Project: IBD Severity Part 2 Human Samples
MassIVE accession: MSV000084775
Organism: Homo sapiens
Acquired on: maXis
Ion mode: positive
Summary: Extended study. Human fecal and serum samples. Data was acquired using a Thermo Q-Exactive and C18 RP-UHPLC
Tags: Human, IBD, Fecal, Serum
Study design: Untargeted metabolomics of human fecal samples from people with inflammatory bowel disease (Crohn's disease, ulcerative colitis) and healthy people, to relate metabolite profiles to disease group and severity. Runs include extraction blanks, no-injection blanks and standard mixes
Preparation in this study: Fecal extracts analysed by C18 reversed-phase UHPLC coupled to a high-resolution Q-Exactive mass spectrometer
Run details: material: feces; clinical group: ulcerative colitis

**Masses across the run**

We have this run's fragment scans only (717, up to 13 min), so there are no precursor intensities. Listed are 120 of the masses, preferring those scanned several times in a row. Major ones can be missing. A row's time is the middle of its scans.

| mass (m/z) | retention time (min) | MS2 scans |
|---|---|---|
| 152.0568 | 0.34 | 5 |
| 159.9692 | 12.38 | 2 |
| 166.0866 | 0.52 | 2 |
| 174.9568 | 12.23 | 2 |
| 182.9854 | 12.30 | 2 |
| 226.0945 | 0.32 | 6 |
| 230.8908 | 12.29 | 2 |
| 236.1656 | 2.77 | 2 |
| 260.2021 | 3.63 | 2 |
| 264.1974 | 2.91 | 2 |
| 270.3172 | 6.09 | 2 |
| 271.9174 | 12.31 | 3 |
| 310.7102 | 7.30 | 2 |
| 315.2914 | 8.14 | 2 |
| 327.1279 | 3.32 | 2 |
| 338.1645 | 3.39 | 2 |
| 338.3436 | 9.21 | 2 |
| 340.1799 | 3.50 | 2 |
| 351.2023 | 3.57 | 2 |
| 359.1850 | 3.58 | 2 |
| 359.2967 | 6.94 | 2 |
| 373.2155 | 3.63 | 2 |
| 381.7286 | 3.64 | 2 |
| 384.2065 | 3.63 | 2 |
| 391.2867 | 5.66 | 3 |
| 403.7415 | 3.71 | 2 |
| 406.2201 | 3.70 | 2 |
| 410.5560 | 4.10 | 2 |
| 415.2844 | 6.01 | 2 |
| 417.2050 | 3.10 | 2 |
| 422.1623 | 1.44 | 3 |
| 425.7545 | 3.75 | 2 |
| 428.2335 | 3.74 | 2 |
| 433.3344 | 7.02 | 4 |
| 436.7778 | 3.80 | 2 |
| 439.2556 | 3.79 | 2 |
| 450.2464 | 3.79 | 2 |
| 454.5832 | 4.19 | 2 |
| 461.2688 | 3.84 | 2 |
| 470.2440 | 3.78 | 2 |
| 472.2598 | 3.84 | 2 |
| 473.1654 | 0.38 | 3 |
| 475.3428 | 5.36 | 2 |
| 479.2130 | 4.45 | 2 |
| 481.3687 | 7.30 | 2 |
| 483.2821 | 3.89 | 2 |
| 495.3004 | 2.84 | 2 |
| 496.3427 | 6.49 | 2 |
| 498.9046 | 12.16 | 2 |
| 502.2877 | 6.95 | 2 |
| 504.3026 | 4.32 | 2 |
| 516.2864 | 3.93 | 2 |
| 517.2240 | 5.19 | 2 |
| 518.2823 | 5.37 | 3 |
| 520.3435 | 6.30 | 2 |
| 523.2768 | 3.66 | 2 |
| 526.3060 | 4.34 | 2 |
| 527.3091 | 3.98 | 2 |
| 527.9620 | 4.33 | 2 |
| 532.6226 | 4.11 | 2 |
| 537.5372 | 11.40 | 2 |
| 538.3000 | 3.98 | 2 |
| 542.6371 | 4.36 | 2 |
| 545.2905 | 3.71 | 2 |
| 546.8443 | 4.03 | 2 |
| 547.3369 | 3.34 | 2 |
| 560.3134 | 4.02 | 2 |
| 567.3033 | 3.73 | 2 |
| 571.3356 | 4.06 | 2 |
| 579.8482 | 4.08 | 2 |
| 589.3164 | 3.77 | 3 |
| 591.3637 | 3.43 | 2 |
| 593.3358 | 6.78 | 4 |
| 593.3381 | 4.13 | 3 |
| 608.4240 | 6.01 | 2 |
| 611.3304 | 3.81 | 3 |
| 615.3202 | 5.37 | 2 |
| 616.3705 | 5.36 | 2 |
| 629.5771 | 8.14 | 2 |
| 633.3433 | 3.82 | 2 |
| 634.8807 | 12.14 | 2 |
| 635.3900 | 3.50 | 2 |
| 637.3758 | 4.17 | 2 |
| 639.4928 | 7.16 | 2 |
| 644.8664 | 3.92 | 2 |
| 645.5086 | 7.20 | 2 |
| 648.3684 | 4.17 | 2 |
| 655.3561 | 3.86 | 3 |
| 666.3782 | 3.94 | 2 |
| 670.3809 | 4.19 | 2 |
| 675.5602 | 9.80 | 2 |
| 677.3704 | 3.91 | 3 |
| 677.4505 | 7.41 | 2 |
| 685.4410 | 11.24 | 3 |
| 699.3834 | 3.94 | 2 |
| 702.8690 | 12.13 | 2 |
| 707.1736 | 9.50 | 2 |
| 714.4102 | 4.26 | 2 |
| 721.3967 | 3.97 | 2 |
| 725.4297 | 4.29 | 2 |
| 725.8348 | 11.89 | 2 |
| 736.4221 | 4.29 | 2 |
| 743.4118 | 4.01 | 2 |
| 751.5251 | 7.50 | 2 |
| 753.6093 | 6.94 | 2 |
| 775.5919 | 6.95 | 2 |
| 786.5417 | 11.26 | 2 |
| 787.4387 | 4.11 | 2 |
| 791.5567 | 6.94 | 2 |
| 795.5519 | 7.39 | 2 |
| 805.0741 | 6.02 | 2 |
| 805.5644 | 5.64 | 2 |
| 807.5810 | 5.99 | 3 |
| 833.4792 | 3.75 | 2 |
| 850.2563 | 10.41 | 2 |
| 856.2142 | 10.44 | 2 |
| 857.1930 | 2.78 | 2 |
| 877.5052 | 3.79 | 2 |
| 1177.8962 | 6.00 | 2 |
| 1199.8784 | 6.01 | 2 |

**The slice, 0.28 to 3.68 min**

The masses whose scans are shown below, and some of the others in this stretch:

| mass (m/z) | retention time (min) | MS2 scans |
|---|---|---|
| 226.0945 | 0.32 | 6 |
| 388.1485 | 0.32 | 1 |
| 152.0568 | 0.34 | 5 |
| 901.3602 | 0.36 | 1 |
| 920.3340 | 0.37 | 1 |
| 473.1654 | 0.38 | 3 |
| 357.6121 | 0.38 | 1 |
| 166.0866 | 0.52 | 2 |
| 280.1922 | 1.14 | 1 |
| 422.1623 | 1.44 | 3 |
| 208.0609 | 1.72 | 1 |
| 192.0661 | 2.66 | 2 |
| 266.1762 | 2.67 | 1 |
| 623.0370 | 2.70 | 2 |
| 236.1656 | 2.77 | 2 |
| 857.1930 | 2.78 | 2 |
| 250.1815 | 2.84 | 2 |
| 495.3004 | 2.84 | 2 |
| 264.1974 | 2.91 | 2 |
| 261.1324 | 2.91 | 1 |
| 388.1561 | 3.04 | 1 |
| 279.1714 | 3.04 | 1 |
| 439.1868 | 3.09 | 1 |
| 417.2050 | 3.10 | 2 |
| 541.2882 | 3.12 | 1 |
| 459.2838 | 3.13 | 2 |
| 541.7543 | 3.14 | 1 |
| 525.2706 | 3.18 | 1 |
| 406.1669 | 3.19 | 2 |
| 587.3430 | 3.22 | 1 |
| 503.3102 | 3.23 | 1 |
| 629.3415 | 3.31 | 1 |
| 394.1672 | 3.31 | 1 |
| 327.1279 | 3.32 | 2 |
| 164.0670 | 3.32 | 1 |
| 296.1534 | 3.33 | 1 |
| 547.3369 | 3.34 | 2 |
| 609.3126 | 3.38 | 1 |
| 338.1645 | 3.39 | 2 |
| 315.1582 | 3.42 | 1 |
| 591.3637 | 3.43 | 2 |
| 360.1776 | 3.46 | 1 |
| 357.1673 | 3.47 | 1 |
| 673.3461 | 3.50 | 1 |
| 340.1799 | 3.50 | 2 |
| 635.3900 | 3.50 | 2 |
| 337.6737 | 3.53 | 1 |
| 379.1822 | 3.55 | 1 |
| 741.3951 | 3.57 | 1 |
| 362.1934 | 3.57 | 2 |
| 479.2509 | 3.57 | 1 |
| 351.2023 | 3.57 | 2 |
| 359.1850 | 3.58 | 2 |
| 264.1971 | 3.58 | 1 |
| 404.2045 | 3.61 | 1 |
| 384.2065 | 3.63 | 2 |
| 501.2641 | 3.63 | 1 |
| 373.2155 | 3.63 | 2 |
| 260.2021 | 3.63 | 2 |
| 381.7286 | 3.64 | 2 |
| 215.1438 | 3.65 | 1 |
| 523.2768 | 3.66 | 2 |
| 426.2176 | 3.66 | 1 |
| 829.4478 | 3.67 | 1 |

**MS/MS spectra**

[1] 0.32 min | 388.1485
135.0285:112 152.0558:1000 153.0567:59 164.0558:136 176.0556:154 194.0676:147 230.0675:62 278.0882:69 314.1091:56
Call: Best ion formula, uncertain: C14H22N5O8+. (p = 0.53).
Annotated peaks: 152.0558 = C5H6N5O+; 164.0558 = C6H6N5O+; 176.0556 = C7H6N5O+; 194.0676 = C9H10N2O3+•

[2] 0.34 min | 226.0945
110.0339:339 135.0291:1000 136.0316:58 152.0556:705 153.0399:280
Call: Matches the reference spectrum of Acyclovir. Formula C8H11N5O3, ion [M+H]+, structure Nc1nc2c(ncn2COCCO)c(=O)[nH]1.
Annotated peaks: 110.0339 = C4H4N3O+ (C4H8N2O2 lost); 135.0291 = C5H3N4O+ (C3H9NO2 lost); 152.0556 = C5H6N5O+ protonated guanine; 153.0399 = C5H5N4O2+ (C3H7NO lost)

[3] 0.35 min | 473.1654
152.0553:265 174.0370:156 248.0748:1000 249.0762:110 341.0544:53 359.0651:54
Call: Appears at about the same time as scan 2, and together they fit one molecule, C8H11N5O3, as [M+H]+ there and [2M+Na]+ here. That would make the ion C16H22N10NaO6+.
Annotated peaks: 152.0553 = C5H6N5O+; 174.0370 = C5H5N5NaO+

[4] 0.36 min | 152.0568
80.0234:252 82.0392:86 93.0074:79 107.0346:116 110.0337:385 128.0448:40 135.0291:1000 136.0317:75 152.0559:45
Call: [M+H]+ of C5H5N5O. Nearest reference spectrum guanine, N=c1nc(O)c2nc[nH]c2[nH]1; the fit is partial, so an isomer is as likely. The isomer Isoguanine (Nc1nc(=O)[nH]c2nc[nH]c12) fits about as well.
Annotated peaks: 80.0234 = C3H2N3+ (C2H4N2O lost); 82.0392 = C3H4N3+ (C2H2N2O lost); 93.0074 = C4HN2O+ (CH5N3 lost); 107.0346 = C4H3N4+ (CH3NO lost); 110.0337 = C4H4N3O+ (CH2N2 lost); 135.0291 = C5H3N4O+ (NH3 lost); 152.0559 = precursor

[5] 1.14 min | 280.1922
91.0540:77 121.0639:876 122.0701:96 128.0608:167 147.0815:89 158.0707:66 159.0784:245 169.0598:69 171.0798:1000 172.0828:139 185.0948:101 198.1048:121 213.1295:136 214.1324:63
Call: Best ion formula, uncertain: C16H26NO3+. Some main peaks are unassigned, so the spectrum may be mixed.

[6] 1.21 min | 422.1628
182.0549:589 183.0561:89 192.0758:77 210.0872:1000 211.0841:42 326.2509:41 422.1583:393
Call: [M+H]+ of C19H24ClN5O4; best candidate, uncertain: O=c1n(CCCN2CCN(c3ccc(O)c(Cl)c3)CC2)nc2n1C=CC(O)C2O. (p = 0.50). Class: Diazinanes.
Annotated peaks: 182.0549 = C7H8N3O3+; 192.0758 = C9H10N3O2+; 210.0872 = C8H17ClNO3+; 211.0841 = C13H11N2O+; 422.1583 = precursor
Chance of each structure for C19H24ClN5O4 [M+H]+: 0.50 O=c1n(CCCN2CCN(c3ccc(O)c(Cl)c3)CC2)nc2n1C=CC(O)C2O; 0.50 other

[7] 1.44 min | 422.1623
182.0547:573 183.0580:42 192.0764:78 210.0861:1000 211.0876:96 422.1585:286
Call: [M+H]+ of C19H24ClN5O4; best candidate, uncertain: O=c1n(CCCN2CCN(c3ccc(O)c(Cl)c3)CC2)nc2n1C=CC(O)C2O. (p = 0.50).
Annotated peaks: 182.0547 = C7H8N3O3+; 192.0764 = C8H15ClNO2+; 210.0861 = C9H12N3O3+; 422.1585 = precursor
Chance of each structure for C19H24ClN5O4 [M+H]+: 0.50 O=c1n(CCCN2CCN(c3ccc(O)c(Cl)c3)CC2)nc2n1C=CC(O)C2O; 0.50 other

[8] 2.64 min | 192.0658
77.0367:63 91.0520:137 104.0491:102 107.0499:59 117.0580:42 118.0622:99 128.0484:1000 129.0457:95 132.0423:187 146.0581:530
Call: Best ion formula, uncertain: C10H10NO3+. This scan alone may not settle the call. (p = 0.72).
Annotated peaks: 104.0491 = C7H6N+ (C3H4O3 lost); 128.0484 = C9H6N+ (CH2O2 + H2O lost); 146.0581 = C9H8NO+ (CH2O2 lost)

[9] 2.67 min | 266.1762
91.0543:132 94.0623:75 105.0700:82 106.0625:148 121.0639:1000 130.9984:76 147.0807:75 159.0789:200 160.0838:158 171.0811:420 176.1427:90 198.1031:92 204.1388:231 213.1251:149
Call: The ion is C15H24NO3+. (p = 0.97).
Annotated peaks: 91.0543 = C7H7+ (C8H17NO3 lost); 121.0639 = C8H9O+ (C7H15NO2 lost); 176.1427 = C12H18N+ (C3H6O3 lost); 213.1251 = C15H17O+ (2 H2O + NH3 lost)

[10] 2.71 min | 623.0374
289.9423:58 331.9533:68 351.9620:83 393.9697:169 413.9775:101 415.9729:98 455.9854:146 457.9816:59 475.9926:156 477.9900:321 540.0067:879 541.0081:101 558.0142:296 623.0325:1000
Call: Likely inorganic or metal-containing ion. This scan alone may not settle the call. (p = 0.78)

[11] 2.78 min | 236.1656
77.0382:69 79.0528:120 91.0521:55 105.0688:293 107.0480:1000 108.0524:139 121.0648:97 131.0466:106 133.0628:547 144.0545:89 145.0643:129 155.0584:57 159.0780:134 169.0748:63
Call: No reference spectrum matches. Formula: undetermined. Low-mass fragments fit 77.0382 C6H5+.

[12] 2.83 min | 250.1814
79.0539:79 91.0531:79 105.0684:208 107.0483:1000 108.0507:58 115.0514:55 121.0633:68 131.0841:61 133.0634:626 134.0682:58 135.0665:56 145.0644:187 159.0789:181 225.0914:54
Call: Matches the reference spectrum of N,O-Didesvenlafaxine. Formula C15H23NO2, ion [M+H]+, structure C1CCC(O)(C(CNC)c2ccc(O)cc2)CC1.
Annotated peaks: 79.0539 = C6H7+ (C9H17NO2 lost); 91.0531 = C7H7+ benzyl/tropylium; 105.0684 = C8H9+ (C7H15NO2 lost); 107.0483 = C7H7O+ (C8H17NO lost); 121.0633 = C8H9O+ (C7H15NO lost); 131.0841 = C10H11+ (C5H13NO2 lost); 133.0634 = C9H9O+ (C6H15NO lost)

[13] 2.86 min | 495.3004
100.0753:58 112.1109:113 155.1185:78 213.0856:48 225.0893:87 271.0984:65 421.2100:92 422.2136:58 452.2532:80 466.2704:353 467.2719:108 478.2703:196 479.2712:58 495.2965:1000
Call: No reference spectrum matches. Formula candidates: C25H43N4O4S+ 0.16. Low-mass fragments fit 112.1109 C7H14N+, 100.0753 C5H10NO+.

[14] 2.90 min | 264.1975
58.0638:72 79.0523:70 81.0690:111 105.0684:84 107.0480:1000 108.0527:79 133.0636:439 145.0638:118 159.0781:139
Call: The ion is C16H26NO2+. (p = 1.00).
Annotated peaks: 58.0638 = C3H8N+; 81.0690 = C6H9+ (C10H17NO2 lost); 105.0684 = C8H9+ (C8H17NO2 lost); 107.0480 = C7H7O+ (C9H19NO lost); 133.0636 = C9H9O+ (C7H17NO lost); 145.0638 = C10H9O+

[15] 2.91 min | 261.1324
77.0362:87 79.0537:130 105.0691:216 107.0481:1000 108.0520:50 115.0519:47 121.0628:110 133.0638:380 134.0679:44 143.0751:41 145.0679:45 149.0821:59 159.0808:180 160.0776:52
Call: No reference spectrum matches. Formula candidates: C16H21OS+ 0.36. Low-mass fragments fit 79.0537 C6H7+.

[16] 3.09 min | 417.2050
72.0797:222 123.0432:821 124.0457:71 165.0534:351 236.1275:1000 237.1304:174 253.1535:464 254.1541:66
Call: Likely formula C22H28N2O6 ([M+H]+, ion C22H29N2O6+). (p = 0.96).
Annotated peaks: 72.0797 = C4H10N+; 123.0432 = C7H7O2+; 165.0534 = C9H9O3+; 253.1535 = C13H21N2O3+ (C9H8O3 lost)
Chance of each structure for C22H28N2O6 [M+H]+: 0.21 O=C(CCc1ccc(O)c(O)c1)NCCCCNC(=O)CCc1ccc(O)c(O)c1 (in silico); 0.04 O=C(CCc1ccc(O)cc1O)NCCCCNC(=O)CCc1ccc(O)cc1O; 0.75 other

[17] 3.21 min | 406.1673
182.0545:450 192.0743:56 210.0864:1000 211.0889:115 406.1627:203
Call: Best ion formula, uncertain: C19H25ClN5O3+. (p = 0.57).
Annotated peaks: 182.0545 = C7H8N3O3+; 192.0743 = C9H10N3O2+; 406.1627 = precursor

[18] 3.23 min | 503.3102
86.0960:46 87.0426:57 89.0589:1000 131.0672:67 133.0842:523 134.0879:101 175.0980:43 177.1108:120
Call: Neutral formula C22H46O12 ([M+H]+); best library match undecaethylene glycol, SMILES OCCOCCOCCOCCOCCOCCOCCOCCOCCOCCOCCO.
Annotated peaks: 87.0426 = C4H7O2+; 89.0589 = C4H9O2+ (*CCOCCO); 133.0842 = C6H13O3+ (*CCOCCOCCO)

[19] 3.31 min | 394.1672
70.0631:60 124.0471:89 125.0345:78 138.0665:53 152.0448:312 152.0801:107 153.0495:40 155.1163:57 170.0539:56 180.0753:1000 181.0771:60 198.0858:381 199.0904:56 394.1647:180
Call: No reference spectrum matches. Formula: undetermined. Low-mass fragments fit 170.0539 C6H8N3O3+, 152.0801 C7H10N3O+.

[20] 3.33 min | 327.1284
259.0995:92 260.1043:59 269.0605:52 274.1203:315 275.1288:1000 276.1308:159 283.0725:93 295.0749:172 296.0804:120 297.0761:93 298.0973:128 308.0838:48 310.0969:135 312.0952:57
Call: Likely formula C19H19ClN2O ([M+H]+, ion C19H20ClN2O+).

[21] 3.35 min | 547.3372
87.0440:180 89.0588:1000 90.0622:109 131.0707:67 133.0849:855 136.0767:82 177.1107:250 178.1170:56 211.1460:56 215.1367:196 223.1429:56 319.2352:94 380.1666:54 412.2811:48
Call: Best ion formula, uncertain: C24H51O13+. Another ion of the same compound would help confirm this. (p = 0.82).
Annotated peaks: 87.0440 = C4H7O2+; 89.0588 = C4H9O2+; 133.0849 = C6H13O3+; 211.1460 = C16H19+

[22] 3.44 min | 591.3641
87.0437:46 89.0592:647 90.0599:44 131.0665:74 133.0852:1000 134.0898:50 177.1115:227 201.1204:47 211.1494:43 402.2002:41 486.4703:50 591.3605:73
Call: [M+H]+ of C26H54O14, probably HO-PEG13-OH, OCCOCCOCCOCCOCCOCCOCCOCCOCCOCCOCCOCCOCCO. (p = 0.79). Class: Organooxygen compounds. This scan alone may not settle the call.
Annotated peaks: 87.0437 = C4H7O2+; 89.0592 = C4H9O2+ (*CCOCCO); 133.0852 = C6H13O3+ (*CCOCCOCCO); 591.3605 = precursor
Chance of each structure for C26H54O14 [M+H]+: 0.79 HO-PEG13-OH, OCCOCCOCCOCCOCCOCCOCCOCCOCCOCCOCCOCCOCCO; 0.21 other

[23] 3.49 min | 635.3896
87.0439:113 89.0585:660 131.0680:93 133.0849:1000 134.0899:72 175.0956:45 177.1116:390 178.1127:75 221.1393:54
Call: [M+H]+ of C28H58O15, probably HO-PEG14-OH, OCCOCCOCCOCCOCCOCCOCCOCCOCCOCCOCCOCCOCCOCCO. (p = 0.81). Class: Organooxygen compounds.
Annotated peaks: 87.0439 = C4H7O2+; 89.0585 = C4H9O2+ (*CCOCCO); 133.0849 = C6H13O3+ (*CCOCCOCCO); 175.0956 = C8H15O4+
Chance of each structure for C28H58O15 [M+H]+: 0.81 HO-PEG14-OH, OCCOCCOCCOCCOCCOCCOCCOCCOCCOCCOCCOCCOCCOCCO; 0.19 other

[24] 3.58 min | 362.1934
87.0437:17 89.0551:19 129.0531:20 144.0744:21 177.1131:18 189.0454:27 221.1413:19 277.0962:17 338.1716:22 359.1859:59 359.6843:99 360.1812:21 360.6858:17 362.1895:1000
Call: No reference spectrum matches. Formula: undetermined. Low-mass fragments fit 87.0437 C4H7O2+.

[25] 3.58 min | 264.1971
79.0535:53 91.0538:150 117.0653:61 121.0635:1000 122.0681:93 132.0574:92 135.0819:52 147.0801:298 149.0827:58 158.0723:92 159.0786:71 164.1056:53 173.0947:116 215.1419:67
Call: N-Desmethylvenlafaxine, C16H25NO2, [M+H]+, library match (level 2). SMILES CNCC(c1ccc(OC)cc1)C1(O)CCCCC1 Isomers are not excluded.
Annotated peaks: 79.0535 = C6H7+ (C10H19NO2 lost); 91.0538 = C7H7+ benzyl/tropylium; 121.0635 = C8H9O+ (C8H17NO lost); 147.0801 = C10H11O+ (C6H15NO lost); 164.1056 = C10H14NO+ (*C(CNC)c1ccc(OC)cc1); 215.1419 = C15H19O+

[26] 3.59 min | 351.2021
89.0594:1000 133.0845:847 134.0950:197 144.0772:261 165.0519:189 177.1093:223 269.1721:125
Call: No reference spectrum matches. Formula candidates: C16H31O8+ 0.18. Low-mass fragments fit 134.0950 C9H12N+, 89.0594 C4H9O2+.

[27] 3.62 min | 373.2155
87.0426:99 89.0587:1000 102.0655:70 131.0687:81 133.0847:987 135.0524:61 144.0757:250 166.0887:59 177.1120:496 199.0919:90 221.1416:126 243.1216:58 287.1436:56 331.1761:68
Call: Likely magnesium adduct ion: MgC17H35NO4S+. (p = 0.54)

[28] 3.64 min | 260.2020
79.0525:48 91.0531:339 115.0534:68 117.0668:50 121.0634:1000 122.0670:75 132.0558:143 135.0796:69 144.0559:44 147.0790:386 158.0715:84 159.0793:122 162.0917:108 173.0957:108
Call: The ion is C17H26NO+. (p = 0.99). Class: Phenol ethers.
Annotated peaks: 91.0531 = C7H7+ (C10H19NO lost); 115.0534 = C9H7+ (C8H19NO lost); 121.0634 = C8H9O+ (C9H17N lost); 132.0558 = C9H8O+•; 135.0796 = C9H11O+ (C8H15N lost); 147.0790 = C10H11O+ (C7H15N lost); 159.0793 = C11H11O+ (C6H15N lost)

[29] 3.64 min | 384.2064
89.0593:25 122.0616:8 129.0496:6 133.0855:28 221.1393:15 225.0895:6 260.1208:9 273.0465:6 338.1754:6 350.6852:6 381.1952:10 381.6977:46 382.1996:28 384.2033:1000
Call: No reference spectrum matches. Formula: undetermined. Low-mass fragments fit 133.0855 C6H13O3+, 89.0593 C4H9O2+.

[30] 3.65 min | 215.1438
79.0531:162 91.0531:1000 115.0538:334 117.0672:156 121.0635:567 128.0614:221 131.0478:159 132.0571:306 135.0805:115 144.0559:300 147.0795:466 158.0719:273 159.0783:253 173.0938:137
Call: The ion is C15H19O+. (p = 1.00).
Annotated peaks: 79.0531 = C6H7+ (C9H12O lost); 91.0531 = C7H7+ (C8H12O lost); 115.0538 = C9H7+ (C6H12O lost); 121.0635 = C8H9O+ (C7H10 lost); 128.0614 = C10H8+•; 131.0478 = C9H7O+ (C6H12 lost); 144.0559 = C10H8O+•; 147.0795 = C10H11O+ (C5H8 lost); 158.0719 = C11H10O+•; 159.0783 = C11H11O+ (C4H8 lost); 173.0938 = C12H13O+ (C3H6 lost)

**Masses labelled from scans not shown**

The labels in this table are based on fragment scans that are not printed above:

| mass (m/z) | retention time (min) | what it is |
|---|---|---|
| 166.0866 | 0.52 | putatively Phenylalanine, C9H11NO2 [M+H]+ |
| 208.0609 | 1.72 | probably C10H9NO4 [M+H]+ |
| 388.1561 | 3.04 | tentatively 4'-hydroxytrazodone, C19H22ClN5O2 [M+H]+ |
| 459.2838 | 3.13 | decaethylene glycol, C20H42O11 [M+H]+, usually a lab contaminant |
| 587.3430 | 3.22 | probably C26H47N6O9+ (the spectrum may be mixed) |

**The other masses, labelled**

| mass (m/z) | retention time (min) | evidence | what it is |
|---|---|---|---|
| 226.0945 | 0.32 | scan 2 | putatively Acyclovir, C8H11N5O3 [M+H]+ |
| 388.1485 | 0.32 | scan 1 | tentatively C14H22N5O8+ |
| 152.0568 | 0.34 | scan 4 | tentatively guanine or an isomer, C5H5N5O [M+H]+ |
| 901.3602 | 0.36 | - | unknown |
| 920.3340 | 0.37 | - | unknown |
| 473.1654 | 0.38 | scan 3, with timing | probably [2M+Na]+ of the molecule that gives 226.0945 (putatively Acyclovir) |
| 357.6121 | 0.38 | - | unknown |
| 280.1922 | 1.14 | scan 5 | tentatively C16H26NO3+ (the spectrum may be mixed) |
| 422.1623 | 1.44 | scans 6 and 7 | tentatively O=c1n(CCCN2CCN(c3ccc(O)c(Cl)c3)CC2)nc2n1C=CC(O)C2O, C19H24ClN5O4 [M+H]+ |
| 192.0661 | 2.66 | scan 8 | tentatively C10H10NO3+ |
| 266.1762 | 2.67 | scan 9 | C15H24NO3+ |
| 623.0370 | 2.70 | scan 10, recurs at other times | probably an inorganic or metal-containing ion (perhaps background, or a peak's tail) |
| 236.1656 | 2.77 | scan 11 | unknown |
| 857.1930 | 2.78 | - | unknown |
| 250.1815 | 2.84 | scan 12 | putatively N,O-Didesvenlafaxine, C15H23NO2 [M+H]+ |
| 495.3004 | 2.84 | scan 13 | unknown |
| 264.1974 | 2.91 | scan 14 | C16H26NO2+ |
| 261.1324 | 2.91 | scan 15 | unknown |
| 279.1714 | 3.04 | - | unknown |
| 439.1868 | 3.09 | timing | probably [M+Na]+ of the molecule that gives 417.2050 (C22H28N2O6) |
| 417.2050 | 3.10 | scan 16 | probably C22H28N2O6 [M+H]+ |
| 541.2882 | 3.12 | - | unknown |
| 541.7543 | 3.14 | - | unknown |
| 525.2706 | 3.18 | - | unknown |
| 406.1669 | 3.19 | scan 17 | tentatively C19H25ClN5O3+ |
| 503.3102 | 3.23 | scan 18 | putatively undecaethylene glycol, C22H46O12 [M+H]+, usually a lab contaminant |
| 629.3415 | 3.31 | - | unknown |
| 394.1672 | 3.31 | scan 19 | unknown |
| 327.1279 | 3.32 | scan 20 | probably C19H19ClN2O [M+H]+ |
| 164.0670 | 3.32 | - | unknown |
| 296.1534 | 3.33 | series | likely a PEG-type polymer or detergent, one of a series with steps of C2H4O |
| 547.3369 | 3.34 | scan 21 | tentatively C24H51O13+, in a PEG-type series, so probably a contaminant |
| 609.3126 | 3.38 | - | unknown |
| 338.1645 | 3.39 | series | likely a PEG-type polymer or detergent, one of a series with steps of C2H4O |
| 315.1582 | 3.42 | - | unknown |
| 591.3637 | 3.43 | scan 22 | likely HO-PEG13-OH, C26H54O14 [M+H]+, usually a lab contaminant |
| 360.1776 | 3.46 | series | likely a PEG-type polymer or detergent, one of a series with steps of C2H4O |
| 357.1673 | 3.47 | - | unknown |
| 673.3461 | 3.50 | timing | probably [M+K]+ of the molecule that gives 635.3900 (likely HO-PEG14-OH), usually a lab contaminant |
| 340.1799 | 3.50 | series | likely a PEG-type polymer or detergent, one of a series with steps of C2H4O |
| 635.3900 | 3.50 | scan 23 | likely HO-PEG14-OH, C28H58O15 [M+H]+, usually a lab contaminant |
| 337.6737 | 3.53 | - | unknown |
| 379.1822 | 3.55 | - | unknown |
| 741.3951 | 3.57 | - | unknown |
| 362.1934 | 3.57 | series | likely a PEG-type polymer or detergent, one of a series with steps of C2H4O |
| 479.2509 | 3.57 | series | likely a PEG-type polymer or detergent, one of a series with steps of C2H4O |
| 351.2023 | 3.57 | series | likely a PEG-type polymer or detergent, one of a series with steps of C2H4O |
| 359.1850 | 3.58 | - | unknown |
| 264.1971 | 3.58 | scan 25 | putatively N-Desmethylvenlafaxine, C16H25NO2 [M+H]+ |
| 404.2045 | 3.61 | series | likely a PEG-type polymer or detergent, one of a series with steps of C2H4O |
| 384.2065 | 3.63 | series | likely a PEG-type polymer or detergent, one of a series with steps of C2H4O |
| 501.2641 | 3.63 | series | likely a PEG-type polymer or detergent, one of a series with steps of C2H4O |
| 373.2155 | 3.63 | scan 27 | probably a magnesium adduct ion, in a PEG-type series, so probably a contaminant |
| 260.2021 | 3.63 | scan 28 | C17H26NO+ |
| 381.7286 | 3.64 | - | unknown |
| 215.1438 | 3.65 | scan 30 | C15H19O+ |
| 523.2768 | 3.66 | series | likely a PEG-type polymer or detergent, one of a series with steps of C2H4O |
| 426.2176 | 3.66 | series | likely a PEG-type polymer or detergent, one of a series with steps of C2H4O |
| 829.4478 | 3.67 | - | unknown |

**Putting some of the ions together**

- At 0.32 min, 2 masses probably come from one molecule, putatively Acyclovir (C8H11N5O3): 226.0945 [M+H]+ and 473.1654 [2M+Na]+.
- At 3.10 min, 2 masses probably come from one molecule, C22H28N2O6: 417.2050 [M+H]+ and 439.1868 [M+Na]+.
- At 3.50 min, 2 masses probably come from one molecule, likely HO-PEG14-OH (C28H58O15), usually a lab contaminant: 635.3900 [M+H]+ and 673.3461 [M+K]+.